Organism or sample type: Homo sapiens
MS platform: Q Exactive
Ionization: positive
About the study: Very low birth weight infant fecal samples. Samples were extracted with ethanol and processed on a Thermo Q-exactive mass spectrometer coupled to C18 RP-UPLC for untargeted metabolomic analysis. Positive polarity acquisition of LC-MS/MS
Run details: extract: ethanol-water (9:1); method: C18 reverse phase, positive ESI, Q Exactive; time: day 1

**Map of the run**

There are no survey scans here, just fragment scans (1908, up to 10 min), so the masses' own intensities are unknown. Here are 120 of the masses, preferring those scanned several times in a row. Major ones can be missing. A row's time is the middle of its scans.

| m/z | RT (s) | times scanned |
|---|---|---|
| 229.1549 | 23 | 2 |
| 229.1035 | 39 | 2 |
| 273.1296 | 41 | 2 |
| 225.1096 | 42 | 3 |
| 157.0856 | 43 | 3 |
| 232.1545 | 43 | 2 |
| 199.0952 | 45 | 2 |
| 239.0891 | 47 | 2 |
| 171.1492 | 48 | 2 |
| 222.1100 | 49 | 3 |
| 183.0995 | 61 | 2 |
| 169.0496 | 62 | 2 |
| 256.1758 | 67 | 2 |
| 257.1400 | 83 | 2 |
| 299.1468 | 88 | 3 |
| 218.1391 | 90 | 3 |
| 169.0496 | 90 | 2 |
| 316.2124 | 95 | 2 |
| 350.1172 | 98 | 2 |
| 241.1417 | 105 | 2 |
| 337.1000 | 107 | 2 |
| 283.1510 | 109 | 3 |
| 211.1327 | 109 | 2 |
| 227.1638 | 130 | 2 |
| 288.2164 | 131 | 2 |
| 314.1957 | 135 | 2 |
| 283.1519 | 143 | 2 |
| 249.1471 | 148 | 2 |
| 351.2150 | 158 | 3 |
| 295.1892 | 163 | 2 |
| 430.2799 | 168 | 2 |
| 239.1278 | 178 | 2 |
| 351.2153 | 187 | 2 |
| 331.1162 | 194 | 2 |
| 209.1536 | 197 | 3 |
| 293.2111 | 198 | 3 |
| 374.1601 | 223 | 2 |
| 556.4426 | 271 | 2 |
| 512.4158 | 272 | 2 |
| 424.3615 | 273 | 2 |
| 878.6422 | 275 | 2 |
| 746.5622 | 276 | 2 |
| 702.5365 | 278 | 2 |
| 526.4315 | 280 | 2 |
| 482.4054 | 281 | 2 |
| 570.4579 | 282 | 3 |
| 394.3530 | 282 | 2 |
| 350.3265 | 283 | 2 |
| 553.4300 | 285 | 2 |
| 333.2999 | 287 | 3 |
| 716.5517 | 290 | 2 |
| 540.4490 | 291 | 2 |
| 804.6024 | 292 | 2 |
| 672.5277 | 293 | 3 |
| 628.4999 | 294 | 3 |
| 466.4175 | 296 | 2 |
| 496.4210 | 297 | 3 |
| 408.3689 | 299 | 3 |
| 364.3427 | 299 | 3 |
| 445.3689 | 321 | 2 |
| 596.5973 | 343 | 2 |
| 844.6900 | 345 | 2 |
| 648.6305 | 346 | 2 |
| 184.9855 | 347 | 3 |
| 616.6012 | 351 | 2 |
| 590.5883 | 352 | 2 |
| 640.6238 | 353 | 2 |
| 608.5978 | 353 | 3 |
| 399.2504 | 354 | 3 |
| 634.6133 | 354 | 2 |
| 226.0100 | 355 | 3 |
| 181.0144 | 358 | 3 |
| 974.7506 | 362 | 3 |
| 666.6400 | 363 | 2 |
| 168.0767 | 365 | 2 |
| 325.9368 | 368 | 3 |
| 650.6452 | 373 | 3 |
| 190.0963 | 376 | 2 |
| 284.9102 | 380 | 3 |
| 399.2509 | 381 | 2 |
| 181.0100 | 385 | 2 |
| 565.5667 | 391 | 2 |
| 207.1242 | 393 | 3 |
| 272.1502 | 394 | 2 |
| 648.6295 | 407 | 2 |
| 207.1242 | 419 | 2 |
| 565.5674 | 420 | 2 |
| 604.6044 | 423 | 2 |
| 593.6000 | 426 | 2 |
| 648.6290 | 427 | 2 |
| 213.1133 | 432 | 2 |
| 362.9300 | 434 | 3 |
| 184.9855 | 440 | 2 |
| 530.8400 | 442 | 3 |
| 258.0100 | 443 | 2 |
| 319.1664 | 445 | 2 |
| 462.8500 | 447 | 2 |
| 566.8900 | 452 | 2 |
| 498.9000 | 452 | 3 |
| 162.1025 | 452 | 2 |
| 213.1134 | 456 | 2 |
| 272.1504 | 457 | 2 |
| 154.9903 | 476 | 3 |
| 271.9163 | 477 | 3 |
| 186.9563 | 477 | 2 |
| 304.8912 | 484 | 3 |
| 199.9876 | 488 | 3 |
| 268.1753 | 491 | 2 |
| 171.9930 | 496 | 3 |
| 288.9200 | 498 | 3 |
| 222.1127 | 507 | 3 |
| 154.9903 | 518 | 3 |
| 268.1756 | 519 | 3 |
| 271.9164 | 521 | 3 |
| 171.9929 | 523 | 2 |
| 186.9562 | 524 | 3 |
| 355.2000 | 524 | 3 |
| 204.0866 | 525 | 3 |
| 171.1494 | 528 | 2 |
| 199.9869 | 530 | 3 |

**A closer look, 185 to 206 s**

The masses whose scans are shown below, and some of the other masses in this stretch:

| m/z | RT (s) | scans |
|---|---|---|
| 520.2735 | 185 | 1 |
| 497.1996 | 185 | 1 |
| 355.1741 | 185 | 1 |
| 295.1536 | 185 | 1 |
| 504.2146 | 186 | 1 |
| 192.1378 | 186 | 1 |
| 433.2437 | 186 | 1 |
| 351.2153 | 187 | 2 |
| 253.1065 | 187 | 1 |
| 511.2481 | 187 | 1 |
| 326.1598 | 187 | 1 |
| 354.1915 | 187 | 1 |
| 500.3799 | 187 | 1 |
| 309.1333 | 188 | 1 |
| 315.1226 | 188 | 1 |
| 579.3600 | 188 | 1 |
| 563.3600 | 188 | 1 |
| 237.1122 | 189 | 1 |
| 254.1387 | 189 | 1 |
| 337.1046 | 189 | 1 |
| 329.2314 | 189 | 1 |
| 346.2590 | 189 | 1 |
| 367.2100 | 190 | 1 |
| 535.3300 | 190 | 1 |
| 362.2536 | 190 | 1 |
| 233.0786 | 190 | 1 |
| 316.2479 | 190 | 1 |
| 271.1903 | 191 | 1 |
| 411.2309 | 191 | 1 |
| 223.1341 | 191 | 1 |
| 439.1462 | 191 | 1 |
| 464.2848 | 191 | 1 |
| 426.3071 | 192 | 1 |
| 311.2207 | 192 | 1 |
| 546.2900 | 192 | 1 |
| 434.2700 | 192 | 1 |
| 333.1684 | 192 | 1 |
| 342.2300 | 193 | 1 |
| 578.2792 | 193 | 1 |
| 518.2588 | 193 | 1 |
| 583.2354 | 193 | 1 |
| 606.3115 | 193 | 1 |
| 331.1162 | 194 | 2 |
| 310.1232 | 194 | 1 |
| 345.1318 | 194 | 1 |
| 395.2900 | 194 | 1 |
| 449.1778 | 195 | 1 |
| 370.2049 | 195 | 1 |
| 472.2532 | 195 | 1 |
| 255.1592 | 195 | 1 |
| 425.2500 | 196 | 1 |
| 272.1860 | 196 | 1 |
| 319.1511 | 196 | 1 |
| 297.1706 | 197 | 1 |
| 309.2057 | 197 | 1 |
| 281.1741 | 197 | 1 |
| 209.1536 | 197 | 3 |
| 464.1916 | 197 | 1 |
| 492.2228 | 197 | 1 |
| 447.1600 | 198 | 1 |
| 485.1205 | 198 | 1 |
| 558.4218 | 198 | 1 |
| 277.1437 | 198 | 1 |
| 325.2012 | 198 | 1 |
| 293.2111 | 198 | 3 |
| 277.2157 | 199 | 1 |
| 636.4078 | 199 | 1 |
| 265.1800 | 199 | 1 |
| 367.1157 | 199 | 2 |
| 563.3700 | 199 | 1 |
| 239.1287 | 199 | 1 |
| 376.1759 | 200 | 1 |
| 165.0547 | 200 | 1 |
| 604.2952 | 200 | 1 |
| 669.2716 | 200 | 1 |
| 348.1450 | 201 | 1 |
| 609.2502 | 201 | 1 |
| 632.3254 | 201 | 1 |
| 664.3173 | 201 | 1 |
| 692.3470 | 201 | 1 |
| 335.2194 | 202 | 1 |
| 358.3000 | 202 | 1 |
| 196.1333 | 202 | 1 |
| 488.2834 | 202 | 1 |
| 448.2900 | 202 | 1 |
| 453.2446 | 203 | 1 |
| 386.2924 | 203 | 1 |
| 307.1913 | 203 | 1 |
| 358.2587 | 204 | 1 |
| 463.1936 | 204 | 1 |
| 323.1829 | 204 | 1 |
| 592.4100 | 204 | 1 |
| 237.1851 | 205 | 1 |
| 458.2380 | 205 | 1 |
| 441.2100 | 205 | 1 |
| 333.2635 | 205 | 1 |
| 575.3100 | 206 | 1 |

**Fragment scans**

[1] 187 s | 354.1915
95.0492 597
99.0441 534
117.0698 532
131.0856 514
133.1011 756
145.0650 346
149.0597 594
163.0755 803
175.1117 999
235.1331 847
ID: Composition C18H28NO6+; not identified further. A better scan would help confirm this.
Annotated peaks:
235.1331 C14H19O3+
175.1117 C12H15O+
163.0755 C10H11O2+
149.0597 C9H9O2+
145.0650 C10H9O+
133.1011 C10H13+
131.0856 C10H11+
117.0698 C9H9+
99.0441 C5H7O2+
95.0492 C6H7O+

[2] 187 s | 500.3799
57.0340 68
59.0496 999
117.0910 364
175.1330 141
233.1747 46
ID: [M+NH4]+ of C24H50O9, probably PPG (8), CC(O)COC(C)COC(C)COC(C)COC(C)COC(C)COC(C)COC(C)CO.
Annotated peaks:
233.1747 C12H25O4+
175.1330 C9H19O3+
117.0910 C6H13O2+
59.0496 C3H7O+
57.0340 C3H5O+
Candidates for C24H50O9 [M+NH4]+, with the chance of each:
PPG (8), CC(O)COC(C)COC(C)COC(C)COC(C)COC(C)COC(C)COC(C)CO: 72%
CC(O)COC(C)COC(C)COC(C)COCC(C)OCC(C)OCC(C)OCC(C)O: 6%
something else: 22%

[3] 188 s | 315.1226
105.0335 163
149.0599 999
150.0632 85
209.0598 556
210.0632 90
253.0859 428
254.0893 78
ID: Tentatively Diethylene glycol dibenzoate, O=C(OCCOCCOC(=O)c1ccccc1)c1ccccc1 or a related isomer (C18H18O5, [M+H]+).
Annotated peaks:
253.0859 C16H13O3+
209.0598 C14H9O2+
149.0599 C9H9O2+
105.0335 C7H5O+

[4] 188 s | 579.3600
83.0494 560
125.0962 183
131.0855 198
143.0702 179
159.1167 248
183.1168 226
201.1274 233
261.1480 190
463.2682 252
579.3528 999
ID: Low-mass fragments fit 159.1167 C12H15+, 131.0855 C10H11+, 83.0494 C5H7O+.

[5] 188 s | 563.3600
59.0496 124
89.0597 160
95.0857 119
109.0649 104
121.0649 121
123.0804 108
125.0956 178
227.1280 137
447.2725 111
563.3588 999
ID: Low-mass fragments fit 95.0857 C7H11+, 89.0597 C4H9O2+, 59.0496 C3H7O+. Often a marker: 89.0597 (polyethylene glycol unit); isomers are possible. Candidate ion formulas, none certain: C32H51O8+ 0.36.

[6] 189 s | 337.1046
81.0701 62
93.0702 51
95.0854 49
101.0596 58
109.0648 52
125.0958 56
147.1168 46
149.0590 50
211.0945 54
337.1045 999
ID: Ion formula probably C15H22KO6+. A better scan would help confirm this.
Annotated peaks:
337.1045 C15H22KO6+ precursor
149.0590 C9H9O2+
147.1168 C11H15+
125.0958 C8H13O+
109.0648 C7H9O+
101.0596 C5H9O2+
95.0854 C7H11+
93.0702 C7H9+
81.0701 C6H9+

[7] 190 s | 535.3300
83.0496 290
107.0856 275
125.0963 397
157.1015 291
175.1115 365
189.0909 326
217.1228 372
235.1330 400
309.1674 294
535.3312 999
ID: Low-mass fragments fit 157.1015 C12H13+, 125.0963 C8H13O+, 107.0856 C8H11+, 83.0496 C5H7O+.

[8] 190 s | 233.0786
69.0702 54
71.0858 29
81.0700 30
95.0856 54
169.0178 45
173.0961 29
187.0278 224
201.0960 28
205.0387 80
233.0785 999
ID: Likely formula C11H14O4 ([M+Na]+, ion C11H14NaO4+).

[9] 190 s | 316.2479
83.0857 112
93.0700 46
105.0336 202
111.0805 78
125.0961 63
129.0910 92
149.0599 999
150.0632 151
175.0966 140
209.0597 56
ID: Likely formula C17H30O4 ([M+NH4]+, ion C17H34NO4+). A better scan would help confirm this.
Annotated peaks:
175.0966 C8H15O4+
149.0599 C9H9O2+
129.0910 C7H13O2+
125.0961 C8H13O+
111.0805 C7H11O+
105.0336 C7H5O+
93.0700 C7H9+
83.0857 C6H11+

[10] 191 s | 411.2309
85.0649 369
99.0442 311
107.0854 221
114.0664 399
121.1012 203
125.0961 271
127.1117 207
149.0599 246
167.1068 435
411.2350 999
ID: Low-mass fragments fit 121.1012 C9H13+, 107.0854 C8H11+.

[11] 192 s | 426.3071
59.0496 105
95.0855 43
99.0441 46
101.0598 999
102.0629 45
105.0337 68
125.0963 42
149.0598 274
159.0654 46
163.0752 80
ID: Low-mass fragments fit 59.0496 C3H7O+. Candidate ion formulas, none certain: C20H44NO8+ 0.31.

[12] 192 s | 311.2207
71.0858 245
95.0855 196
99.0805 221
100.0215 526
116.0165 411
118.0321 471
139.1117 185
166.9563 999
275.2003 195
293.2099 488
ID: Ion formula probably C18H31O4+.
Annotated peaks:
293.2099 C18H29O3+
275.2003 C18H27O2+
139.1117 C9H15O+
99.0805 C6H11O+
95.0855 C7H11+
71.0858 C5H11+

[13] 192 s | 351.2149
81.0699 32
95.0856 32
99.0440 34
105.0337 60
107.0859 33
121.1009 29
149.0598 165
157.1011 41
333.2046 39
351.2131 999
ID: Neutral losses: H2O to 333.2046. Candidate ion formulas, none certain: C20H31O5+ 0.85. Under C20H31O5+: fragments: 333.2046 C20H29O4+, 157.1011 C12H13+, 149.0598 C9H9O2+, 121.1009 C9H13+, 107.0859 C8H11+, 105.0337 C7H5O+, 99.0440 C5H7O2+, 95.0856 C7H11+, 81.0699 C6H9+.

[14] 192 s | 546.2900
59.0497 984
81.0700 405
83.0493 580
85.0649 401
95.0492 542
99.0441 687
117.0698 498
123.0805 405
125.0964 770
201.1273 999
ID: Low-mass fragments fit 125.0964 C8H13O+, 117.0698 C9H9+, 83.0493 C5H7O+, 81.0700 C6H9+, 59.0497 C3H7O+. Candidate ion formulas, none certain: C26H44NO11+ 0.45.

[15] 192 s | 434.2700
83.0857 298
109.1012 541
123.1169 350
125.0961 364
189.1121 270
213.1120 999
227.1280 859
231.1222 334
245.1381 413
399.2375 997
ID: Low-mass fragments fit 123.1169 C9H15+, 109.1012 C8H13+, 83.0857 C6H11+.

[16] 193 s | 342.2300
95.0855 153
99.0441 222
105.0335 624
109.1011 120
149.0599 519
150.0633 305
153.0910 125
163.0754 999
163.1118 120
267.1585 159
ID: Low-mass fragments fit 109.1011 C8H13+, 95.0855 C7H11+.

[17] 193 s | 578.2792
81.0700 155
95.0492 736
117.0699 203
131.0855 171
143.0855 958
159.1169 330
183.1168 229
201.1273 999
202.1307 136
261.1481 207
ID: Likely formula C26H40O13 ([M+NH4]+, ion C26H44NO13+).
Annotated peaks:
261.1481 C16H21O3+
201.1273 C14H17O+
183.1168 C14H15+
159.1169 C12H15+
143.0855 C11H11+
131.0855 C10H11+
117.0699 C9H9+
95.0492 C6H7O+
81.0700 C6H9+

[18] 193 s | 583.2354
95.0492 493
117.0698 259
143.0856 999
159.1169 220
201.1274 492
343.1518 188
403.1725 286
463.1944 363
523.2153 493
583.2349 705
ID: Appears at about the same time as scan 17, and together they fit one molecule, C26H40O13, as [M+NH4]+ there and [M+Na]+ here. So this ion is probably C26H40NaO13+.
Annotated peaks:
583.2349 C26H40NaO13+ precursor
523.2153 C24H36NaO11+
403.1725 C20H28NaO7+
343.1518 C18H24NaO5+
201.1274 C14H17O+
159.1169 C12H15+
143.0856 C11H11+
117.0698 C9H9+
95.0492 C6H7O+

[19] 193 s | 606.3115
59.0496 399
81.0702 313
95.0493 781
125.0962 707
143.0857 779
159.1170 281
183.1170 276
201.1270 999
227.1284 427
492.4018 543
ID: Candidate ion formulas, none certain: C28H48NO13+ 0.53. If right, neutral C28H44O13, [M+NH4]+. Under C28H48NO13+: peaks explained: 227.1284 C12H19O4+, 201.1270 C14H17O+, 183.1170 C14H15+, 159.1170 C12H15+, 143.0857 C11H11+, 125.0962 C8H13O+, 95.0493 C6H7O+, 81.0702 C6H9+, 59.0496 C3H7O+.

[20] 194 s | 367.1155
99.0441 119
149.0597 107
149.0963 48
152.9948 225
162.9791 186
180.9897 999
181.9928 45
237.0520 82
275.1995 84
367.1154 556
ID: Ion formula probably C19H20NaO6+. A better scan would help confirm this.
Annotated peaks:
367.1154 C19H20NaO6+ precursor
237.0520 C13H10NaO3+
149.0963 C10H13O+
149.0597 C9H9O2+
99.0441 C5H7O2+

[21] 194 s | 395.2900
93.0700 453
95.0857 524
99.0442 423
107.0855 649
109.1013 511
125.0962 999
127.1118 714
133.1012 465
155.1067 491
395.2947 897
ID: Low-mass fragments fit 133.1012 C10H13+, 109.1013 C8H13+, 107.0855 C8H11+, 95.0857 C7H11+, 93.0700 C7H9+.

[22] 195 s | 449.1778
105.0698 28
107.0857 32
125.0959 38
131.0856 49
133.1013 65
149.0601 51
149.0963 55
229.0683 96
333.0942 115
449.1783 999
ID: Likely formula C21H30O9 ([M+Na]+, ion C21H30NaO9+). This ion alone may not settle the call.
Annotated peaks:
449.1783 C21H30NaO9+ precursor
333.0942 C15H18NaO7+
229.0683 C8H14NaO6+
149.0963 C10H13O+
149.0601 C9H9O2+
133.1013 C10H13+
131.0856 C10H11+
125.0959 C8H13O+
107.0857 C8H11+
105.0698 C8H9+

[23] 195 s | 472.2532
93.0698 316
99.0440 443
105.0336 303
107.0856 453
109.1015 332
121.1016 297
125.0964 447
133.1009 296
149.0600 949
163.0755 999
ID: Ion formula probably C21H39NNaO9+. This ion alone may not settle the call.
Annotated peaks:
163.0755 C10H11O2+
149.0600 C9H9O2+
133.1009 C10H13+
125.0964 C8H13O+
121.1016 C9H13+
109.1015 C8H13+
107.0856 C8H11+
105.0336 C7H5O+
99.0440 C5H7O2+
93.0698 C7H9+

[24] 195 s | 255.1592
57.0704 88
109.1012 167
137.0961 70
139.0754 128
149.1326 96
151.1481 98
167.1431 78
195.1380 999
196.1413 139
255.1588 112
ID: Likely formula C14H22O4 ([M+H]+, ion C14H23O4+).
Annotated peaks:
255.1588 C14H23O4+ precursor
195.1380 C12H19O2+
167.1431 C11H19O+
151.1481 C11H19+
149.1326 C11H17+
139.0754 C8H11O2+
137.0961 C9H13O+
109.1012 C8H13+
57.0704 C4H9+

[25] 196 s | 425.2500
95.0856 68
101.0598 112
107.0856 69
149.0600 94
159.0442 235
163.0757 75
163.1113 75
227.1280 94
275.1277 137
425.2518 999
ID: Ion formula probably C21H38NaO7+. A better scan would help confirm this.
Annotated peaks:
425.2518 C21H38NaO7+ precursor
227.1280 C12H19O4+
163.1113 C11H15O+
163.0757 C10H11O2+
159.0442 C10H7O2+
149.0600 C9H9O2+
107.0856 C8H11+
101.0598 C5H9O2+
95.0856 C7H11+

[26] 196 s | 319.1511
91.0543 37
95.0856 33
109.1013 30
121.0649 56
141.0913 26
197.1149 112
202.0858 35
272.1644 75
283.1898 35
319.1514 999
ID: Likely formula C16H24O5 ([M+Na]+, ion C16H24NaO5+).
Annotated peaks:
319.1514 C16H24NaO5+ precursor
197.1149 C9H18NaO3+
141.0913 C8H13O2+
121.0649 C8H9O+
109.1013 C8H13+
95.0856 C7H11+
91.0543 C7H7+

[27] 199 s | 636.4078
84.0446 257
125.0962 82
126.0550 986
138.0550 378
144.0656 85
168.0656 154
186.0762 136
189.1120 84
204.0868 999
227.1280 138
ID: Low-mass fragments fit 144.0656 C6H10NO3+, 84.0446 C4H6NO+. Often a marker: 84.0446 (glutamate or glutamine fragment); isomers are possible. Candidate ion formulas, none certain: C35H58NO9+ 0.09.

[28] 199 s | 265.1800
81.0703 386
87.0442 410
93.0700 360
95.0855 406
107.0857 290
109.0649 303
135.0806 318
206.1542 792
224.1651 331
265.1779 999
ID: Low-mass fragments fit 107.0857 C8H11+, 95.0855 C7H11+, 93.0700 C7H9+, 87.0442 C4H7O2+, 81.0703 C6H9+.

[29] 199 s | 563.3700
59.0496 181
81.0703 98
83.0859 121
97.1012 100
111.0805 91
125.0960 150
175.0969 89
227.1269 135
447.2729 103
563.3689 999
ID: Low-mass fragments fit 97.1012 C7H13+, 83.0859 C6H11+, 81.0703 C6H9+, 59.0496 C3H7O+. Candidate ion formulas, none certain: C31H51N2O7+ 0.31.

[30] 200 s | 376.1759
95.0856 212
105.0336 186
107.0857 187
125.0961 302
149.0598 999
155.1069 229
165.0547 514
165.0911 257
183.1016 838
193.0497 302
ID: Ion formula probably C20H26NO6+. A better scan would help confirm this.
Annotated peaks:
193.0497 C10H9O4+
183.1016 C10H15O3+
165.0911 C10H13O2+
165.0547 C9H9O3+
155.1069 C9H15O2+
149.0598 C9H9O2+
125.0961 C8H13O+
107.0857 C8H11+
105.0336 C7H5O+
95.0856 C7H11+

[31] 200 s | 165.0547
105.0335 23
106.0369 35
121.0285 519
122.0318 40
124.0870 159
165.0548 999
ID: Ion formula probably C9H9O3+.
Annotated peaks:
165.0548 C9H9O3+ precursor
121.0285 C7H5O2+
105.0335 C7H5O+

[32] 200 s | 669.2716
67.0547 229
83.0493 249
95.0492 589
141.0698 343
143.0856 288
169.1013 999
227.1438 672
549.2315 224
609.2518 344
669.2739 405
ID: Likely formula C30H46O15 ([M+Na]+, ion C30H46NaO15+). This ion alone may not settle the call.
Annotated peaks:
669.2739 C30H46NaO15+ precursor
609.2518 C28H42NaO13+
227.1438 C16H19O+
169.1013 C13H13+
143.0856 C11H11+
141.0698 C11H9+
95.0492 C6H7O+
83.0493 C5H7O+
67.0547 C5H7+

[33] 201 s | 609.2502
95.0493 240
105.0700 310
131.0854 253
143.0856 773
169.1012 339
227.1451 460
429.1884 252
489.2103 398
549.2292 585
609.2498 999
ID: Likely formula C28H42O13 ([M+Na]+, ion C28H42NaO13+).
Annotated peaks:
609.2498 C28H42NaO13+ precursor
549.2292 C26H38NaO11+
429.1884 C22H30NaO7+
169.1012 C13H13+
143.0856 C11H11+
131.0854 C10H11+
105.0700 C8H9+
95.0493 C6H7O+

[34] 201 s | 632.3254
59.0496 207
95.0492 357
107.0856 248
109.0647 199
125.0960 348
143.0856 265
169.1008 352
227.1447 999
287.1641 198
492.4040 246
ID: Likely formula C30H46O13 ([M+NH4]+, ion C30H50NO13+).
Annotated peaks:
287.1641 C18H23O3+
169.1008 C13H13+
143.0856 C11H11+
125.0960 C8H13O+
109.0647 C7H9O+
107.0856 C8H11+
95.0492 C6H7O+
59.0496 C3H7O+

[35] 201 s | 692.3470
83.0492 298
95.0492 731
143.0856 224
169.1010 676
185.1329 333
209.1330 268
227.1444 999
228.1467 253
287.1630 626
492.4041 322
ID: Low-mass fragments fit 169.1010 C13H13+, 143.0856 C11H11+.

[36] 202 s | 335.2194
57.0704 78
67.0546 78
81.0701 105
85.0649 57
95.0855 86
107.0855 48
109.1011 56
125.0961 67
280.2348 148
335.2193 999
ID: Ion formula probably C18H32NaO4+.
Annotated peaks:
335.2193 C18H32NaO4+ precursor
125.0961 C8H13O+
109.1011 C8H13+
107.0855 C8H11+
95.0855 C7H11+
85.0649 C5H9O+
81.0701 C6H9+
67.0546 C5H7+
57.0704 C4H9+

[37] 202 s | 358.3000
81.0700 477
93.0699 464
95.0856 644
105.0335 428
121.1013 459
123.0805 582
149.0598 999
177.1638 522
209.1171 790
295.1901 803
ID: Low-mass fragments fit 121.1013 C9H13+, 95.0856 C7H11+, 93.0699 C7H9+, 81.0700 C6H9+.

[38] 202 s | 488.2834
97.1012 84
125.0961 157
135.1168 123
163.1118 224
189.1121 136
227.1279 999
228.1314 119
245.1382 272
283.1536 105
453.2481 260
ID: Ion formula probably C24H42NO9+. This ion alone may not settle the call.
Annotated peaks:
453.2481 C24H37O8+
283.1536 C15H23O5+
245.1382 C12H21O5+
227.1279 C12H19O4+
189.1121 C9H17O4+
163.1118 C11H15O+
135.1168 C10H15+
125.0961 C8H13O+
97.1012 C7H13+

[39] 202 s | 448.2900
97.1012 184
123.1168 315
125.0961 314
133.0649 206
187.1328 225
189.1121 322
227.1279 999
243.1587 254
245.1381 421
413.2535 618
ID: Ion formula probably C22H42NO8+.
Annotated peaks:
413.2535 C22H37O7+
245.1381 C12H21O5+
243.1587 C13H23O4+
227.1279 C12H19O4+
189.1121 C9H17O4+
187.1328 C10H19O3+
133.0649 C9H9O+
125.0961 C8H13O+
123.1168 C9H15+
97.1012 C7H13+

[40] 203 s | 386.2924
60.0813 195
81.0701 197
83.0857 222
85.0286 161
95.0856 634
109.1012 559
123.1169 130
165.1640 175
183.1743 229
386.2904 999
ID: Likely formula C21H39NO5 ([M+H]+, ion C21H40NO5+).
Annotated peaks:
386.2904 C21H40NO5+ precursor
183.1743 C12H23O+
165.1640 C12H21+
123.1169 C9H15+
109.1012 C8H13+
95.0856 C7H11+
85.0286 C4H5O2+
83.0857 C6H11+
81.0701 C6H9+
60.0813 C3H10N+

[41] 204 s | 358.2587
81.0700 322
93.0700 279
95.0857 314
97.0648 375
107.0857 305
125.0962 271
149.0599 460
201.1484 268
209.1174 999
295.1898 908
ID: Likely formula C19H32O5 ([M+NH4]+, ion C19H36NO5+).
Annotated peaks:
295.1898 C17H27O4+
201.1484 C11H21O3+
149.0599 C9H9O2+
125.0962 C8H13O+
107.0857 C8H11+
97.0648 C6H9O+
95.0857 C7H11+
93.0700 C7H9+
81.0700 C6H9+

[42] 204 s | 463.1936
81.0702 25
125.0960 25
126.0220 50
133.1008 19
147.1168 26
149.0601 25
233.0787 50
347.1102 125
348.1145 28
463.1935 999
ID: Ion formula probably C22H32NaO9+.
Annotated peaks:
463.1935 C22H32NaO9+ precursor
347.1102 C16H20NaO7+
233.0787 C11H14NaO4+
149.0601 C9H9O2+
147.1168 C11H15+
133.1008 C10H13+
125.0960 C8H13O+
81.0702 C6H9+

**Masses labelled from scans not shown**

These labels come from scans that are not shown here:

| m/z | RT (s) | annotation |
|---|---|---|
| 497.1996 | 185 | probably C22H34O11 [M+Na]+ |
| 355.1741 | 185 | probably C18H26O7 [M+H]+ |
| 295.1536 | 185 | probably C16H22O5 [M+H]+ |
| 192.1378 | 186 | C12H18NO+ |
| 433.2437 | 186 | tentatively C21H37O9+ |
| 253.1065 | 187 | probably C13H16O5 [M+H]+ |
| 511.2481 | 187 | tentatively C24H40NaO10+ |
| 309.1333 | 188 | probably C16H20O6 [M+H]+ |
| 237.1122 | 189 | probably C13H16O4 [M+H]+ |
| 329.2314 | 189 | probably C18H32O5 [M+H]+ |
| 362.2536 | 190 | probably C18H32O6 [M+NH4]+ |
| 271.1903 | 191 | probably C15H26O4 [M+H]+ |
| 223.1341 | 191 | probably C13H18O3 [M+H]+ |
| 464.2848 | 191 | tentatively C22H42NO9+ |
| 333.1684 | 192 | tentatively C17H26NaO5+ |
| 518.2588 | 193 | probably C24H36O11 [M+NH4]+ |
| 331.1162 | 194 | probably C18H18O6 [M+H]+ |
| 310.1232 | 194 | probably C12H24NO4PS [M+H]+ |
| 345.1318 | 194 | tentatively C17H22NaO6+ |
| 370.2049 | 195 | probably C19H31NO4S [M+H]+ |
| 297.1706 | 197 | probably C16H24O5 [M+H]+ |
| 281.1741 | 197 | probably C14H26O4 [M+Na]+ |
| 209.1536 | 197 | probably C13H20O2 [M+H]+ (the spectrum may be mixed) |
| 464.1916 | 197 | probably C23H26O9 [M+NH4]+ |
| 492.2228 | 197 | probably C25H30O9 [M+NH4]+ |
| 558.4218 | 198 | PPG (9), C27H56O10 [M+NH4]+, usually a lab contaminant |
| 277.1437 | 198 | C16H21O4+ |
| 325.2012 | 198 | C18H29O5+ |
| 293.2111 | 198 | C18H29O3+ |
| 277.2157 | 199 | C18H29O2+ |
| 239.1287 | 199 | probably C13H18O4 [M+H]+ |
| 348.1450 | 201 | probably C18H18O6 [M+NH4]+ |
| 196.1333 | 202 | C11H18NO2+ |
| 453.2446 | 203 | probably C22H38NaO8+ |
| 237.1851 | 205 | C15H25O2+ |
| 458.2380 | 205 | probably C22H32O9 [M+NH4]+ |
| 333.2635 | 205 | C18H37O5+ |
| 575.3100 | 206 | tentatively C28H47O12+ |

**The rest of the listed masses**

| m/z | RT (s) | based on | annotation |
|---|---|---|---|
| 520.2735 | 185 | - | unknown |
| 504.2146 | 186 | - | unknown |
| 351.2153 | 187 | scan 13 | unknown |
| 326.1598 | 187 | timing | probably [M+NH4]+ of the molecule that gives 309.1333 (C16H20O6) |
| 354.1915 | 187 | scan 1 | probably C18H28NO6+ |
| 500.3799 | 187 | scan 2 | likely PPG (8), C24H50O9 [M+NH4]+, usually a lab contaminant |
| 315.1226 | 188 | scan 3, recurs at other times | tentatively Diethylene glycol dibenzoate or an isomer, C18H18O5 [M+H]+, usually a lab contaminant (perhaps background, or a peak's tail) |
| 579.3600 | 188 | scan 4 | unknown |
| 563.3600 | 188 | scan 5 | unknown |
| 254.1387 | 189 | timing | probably [M+NH4]+ of the molecule that gives 237.1122 (C13H16O4) |
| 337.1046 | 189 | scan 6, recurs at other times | tentatively C15H22KO6+ (perhaps background, or a peak's tail) |
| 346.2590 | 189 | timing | probably [M+NH4]+ of the molecule that gives 329.2314 (C18H32O5) |
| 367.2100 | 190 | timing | probably [M+Na]+ of the molecule that gives 362.2536 (C18H32O6) |
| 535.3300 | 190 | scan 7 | unknown |
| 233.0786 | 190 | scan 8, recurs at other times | probably C11H14O4 [M+Na]+ (perhaps background, or a peak's tail) |
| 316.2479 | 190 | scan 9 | probably C17H30O4 [M+NH4]+ |
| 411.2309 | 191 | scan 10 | unknown |
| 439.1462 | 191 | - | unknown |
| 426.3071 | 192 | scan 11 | unknown |
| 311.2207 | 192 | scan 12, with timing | probably [M+H-H2O]+ of the molecule that gives 329.2314 (C18H32O5) |
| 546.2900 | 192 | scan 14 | unknown |
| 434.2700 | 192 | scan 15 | unknown |
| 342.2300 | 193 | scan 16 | unknown |
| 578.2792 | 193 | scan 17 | probably C26H40O13 [M+NH4]+ |
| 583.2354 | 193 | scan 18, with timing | probably [M+Na]+ of the molecule that gives 578.2792 (C26H40O13) |
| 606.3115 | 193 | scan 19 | unknown |
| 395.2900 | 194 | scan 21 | unknown |
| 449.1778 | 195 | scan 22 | probably C21H30O9 [M+Na]+ |
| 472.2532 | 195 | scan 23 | tentatively C21H39NNaO9+ |
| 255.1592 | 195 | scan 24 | probably C14H22O4 [M+H]+ |
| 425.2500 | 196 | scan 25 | tentatively C21H38NaO7+ |
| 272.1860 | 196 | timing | probably [M+NH4]+ of the molecule that gives 255.1592 (C14H22O4) |
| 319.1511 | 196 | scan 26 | probably C16H24O5 [M+Na]+ |
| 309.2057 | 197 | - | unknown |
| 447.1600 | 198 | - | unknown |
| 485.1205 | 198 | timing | probably [M+K]+ of the molecule that gives 464.1916 (C23H26O9) |
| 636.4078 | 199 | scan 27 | unknown |
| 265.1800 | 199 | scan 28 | unknown |
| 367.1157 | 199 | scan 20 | tentatively C19H20NaO6+ |
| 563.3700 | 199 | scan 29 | unknown |
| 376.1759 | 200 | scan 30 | tentatively C20H26NO6+ |
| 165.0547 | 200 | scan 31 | tentatively C9H9O3+ |
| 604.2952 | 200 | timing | probably [M+NH4]+ of the molecule that gives 609.2502 (C28H42O13) |
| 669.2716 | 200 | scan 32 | probably C30H46O15 [M+Na]+ |
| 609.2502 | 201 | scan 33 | probably C28H42O13 [M+Na]+ |
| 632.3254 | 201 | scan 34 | probably C30H46O13 [M+NH4]+ |
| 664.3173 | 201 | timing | probably [M+NH4]+ of the molecule that gives 669.2716 (C30H46O15) |
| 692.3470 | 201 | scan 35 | unknown |
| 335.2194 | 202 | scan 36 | tentatively C18H32NaO4+ |
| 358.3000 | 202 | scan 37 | unknown |
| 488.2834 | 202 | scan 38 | tentatively C24H42NO9+ |
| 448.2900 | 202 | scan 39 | tentatively C22H42NO8+ |
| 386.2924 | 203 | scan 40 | probably C21H39NO5 [M+H]+ |
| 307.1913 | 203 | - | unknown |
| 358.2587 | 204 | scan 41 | probably C19H32O5 [M+NH4]+ |
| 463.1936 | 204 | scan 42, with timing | probably [M+Na]+ of the molecule that gives 458.2380 (C22H32O9) |
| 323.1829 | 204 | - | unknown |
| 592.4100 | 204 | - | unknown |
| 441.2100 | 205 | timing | probably [M+H]+ of the molecule that gives 458.2380 (C22H32O9) |

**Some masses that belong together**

- At 188 s, 2 masses probably come from one molecule, C16H20O6: 309.1333 [M+H]+ and 326.1598 [M+NH4]+.
- At 189 s, 2 masses probably come from one molecule, C13H16O4: 237.1122 [M+H]+ and 254.1387 [M+NH4]+.
- At 189 s, 3 masses probably come from one molecule, C18H32O5: 329.2314 [M+H]+, 346.2590 [M+NH4]+ and 311.2207 [M+H-H2O]+.
- At 190 s, 2 masses probably come from one molecule, C18H32O6: 362.2536 [M+NH4]+ and 367.2100 [M+Na]+.
- At 193 s, 2 masses probably come from one molecule, C26H40O13: 578.2792 [M+NH4]+ and 583.2354 [M+Na]+.
- At 195 s, 2 masses probably come from one molecule, C14H22O4: 255.1592 [M+H]+ and 272.1860 [M+NH4]+.
- At 197 s, 2 masses probably come from one molecule, C23H26O9: 464.1916 [M+NH4]+ and 485.1205 [M+K]+.
- At 200 s, 2 masses probably come from one molecule, C30H46O15: 669.2716 [M+Na]+ and 664.3173 [M+NH4]+.
- At 201 s, 2 masses probably come from one molecule, C28H42O13: 609.2502 [M+Na]+ and 604.2952 [M+NH4]+.
- At 205 s, 3 masses probably come from one molecule, C22H32O9: 458.2380 [M+NH4]+, 441.2100 [M+H]+ and 463.1936 [M+Na]+.